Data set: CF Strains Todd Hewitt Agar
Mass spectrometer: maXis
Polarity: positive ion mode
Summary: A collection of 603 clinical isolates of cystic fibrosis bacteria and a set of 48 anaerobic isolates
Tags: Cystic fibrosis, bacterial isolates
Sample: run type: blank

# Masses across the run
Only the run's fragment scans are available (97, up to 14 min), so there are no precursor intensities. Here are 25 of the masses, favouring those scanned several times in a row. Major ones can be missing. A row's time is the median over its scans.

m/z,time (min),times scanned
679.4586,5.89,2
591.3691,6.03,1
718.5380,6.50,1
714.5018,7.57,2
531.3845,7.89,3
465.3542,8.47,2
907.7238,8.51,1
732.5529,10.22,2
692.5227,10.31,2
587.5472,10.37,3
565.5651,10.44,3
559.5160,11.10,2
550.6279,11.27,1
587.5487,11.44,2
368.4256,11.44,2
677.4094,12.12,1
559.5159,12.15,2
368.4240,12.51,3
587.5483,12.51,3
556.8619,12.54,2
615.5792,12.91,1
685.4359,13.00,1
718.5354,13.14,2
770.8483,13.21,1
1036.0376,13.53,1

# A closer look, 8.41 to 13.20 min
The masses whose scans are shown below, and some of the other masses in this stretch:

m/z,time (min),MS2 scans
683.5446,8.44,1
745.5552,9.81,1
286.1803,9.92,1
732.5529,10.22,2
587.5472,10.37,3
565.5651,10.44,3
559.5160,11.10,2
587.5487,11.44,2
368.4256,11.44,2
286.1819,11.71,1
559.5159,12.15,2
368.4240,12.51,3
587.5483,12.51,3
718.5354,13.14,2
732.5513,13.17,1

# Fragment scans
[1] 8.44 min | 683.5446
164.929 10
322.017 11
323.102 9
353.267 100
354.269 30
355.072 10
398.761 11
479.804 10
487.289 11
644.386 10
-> Composition C38H76NaO8+; not identified further. A better scan would help confirm this. Confidence 0.97.

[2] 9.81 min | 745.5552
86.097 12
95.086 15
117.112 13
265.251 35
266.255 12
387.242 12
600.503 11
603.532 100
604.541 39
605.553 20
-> Low-mass fragments fit 117.112 C4H13N4+, 95.086 C7H11+, 86.097 C5H12N+. Formula: undetermined. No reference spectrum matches.

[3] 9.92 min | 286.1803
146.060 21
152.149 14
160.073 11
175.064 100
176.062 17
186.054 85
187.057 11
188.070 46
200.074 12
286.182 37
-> Likely formula C18H23NO2 ([M+H]+, ion C18H24NO2+). Confidence 0.79.
Chance of each structure for C18H23NO2 [M+H]+: 1-hydroxy-2-(non-1-en-1-yl)quinolin-4-one, CCCCCCCC=Cc1cc(=O)c2ccccc2n1O: 13%; other: 87%
Assigned peaks: 146.060 C9H8NO+; 186.054 C11H8NO2+; 188.070 C11H10NO2+ loss of C7H14; 286.182 C18H24NO2+ (precursor)

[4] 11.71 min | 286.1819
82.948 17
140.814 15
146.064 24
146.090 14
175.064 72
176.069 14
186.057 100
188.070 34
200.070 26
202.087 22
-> Composition C18H24NO2+; not identified further. A better scan would help confirm this. Some main peaks are unassigned, so the spectrum may be mixed.

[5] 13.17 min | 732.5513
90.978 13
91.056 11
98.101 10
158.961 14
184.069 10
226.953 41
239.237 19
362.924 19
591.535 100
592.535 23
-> Composition C40H79NO8P+; not identified further.

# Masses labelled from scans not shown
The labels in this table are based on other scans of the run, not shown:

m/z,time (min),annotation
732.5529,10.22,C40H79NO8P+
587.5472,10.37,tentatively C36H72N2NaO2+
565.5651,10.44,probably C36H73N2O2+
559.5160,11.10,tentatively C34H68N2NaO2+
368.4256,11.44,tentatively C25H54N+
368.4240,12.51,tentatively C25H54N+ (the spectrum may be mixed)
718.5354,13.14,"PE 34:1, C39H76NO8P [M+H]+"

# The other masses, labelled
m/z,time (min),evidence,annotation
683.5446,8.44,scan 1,probably C38H76NaO8+
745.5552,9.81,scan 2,unassigned
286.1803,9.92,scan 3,probably C18H23NO2 [M+H]+
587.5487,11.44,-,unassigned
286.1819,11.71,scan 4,probably C18H24NO2+ (the spectrum may be mixed)
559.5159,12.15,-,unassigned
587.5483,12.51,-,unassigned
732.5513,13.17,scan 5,probably C40H79NO8P+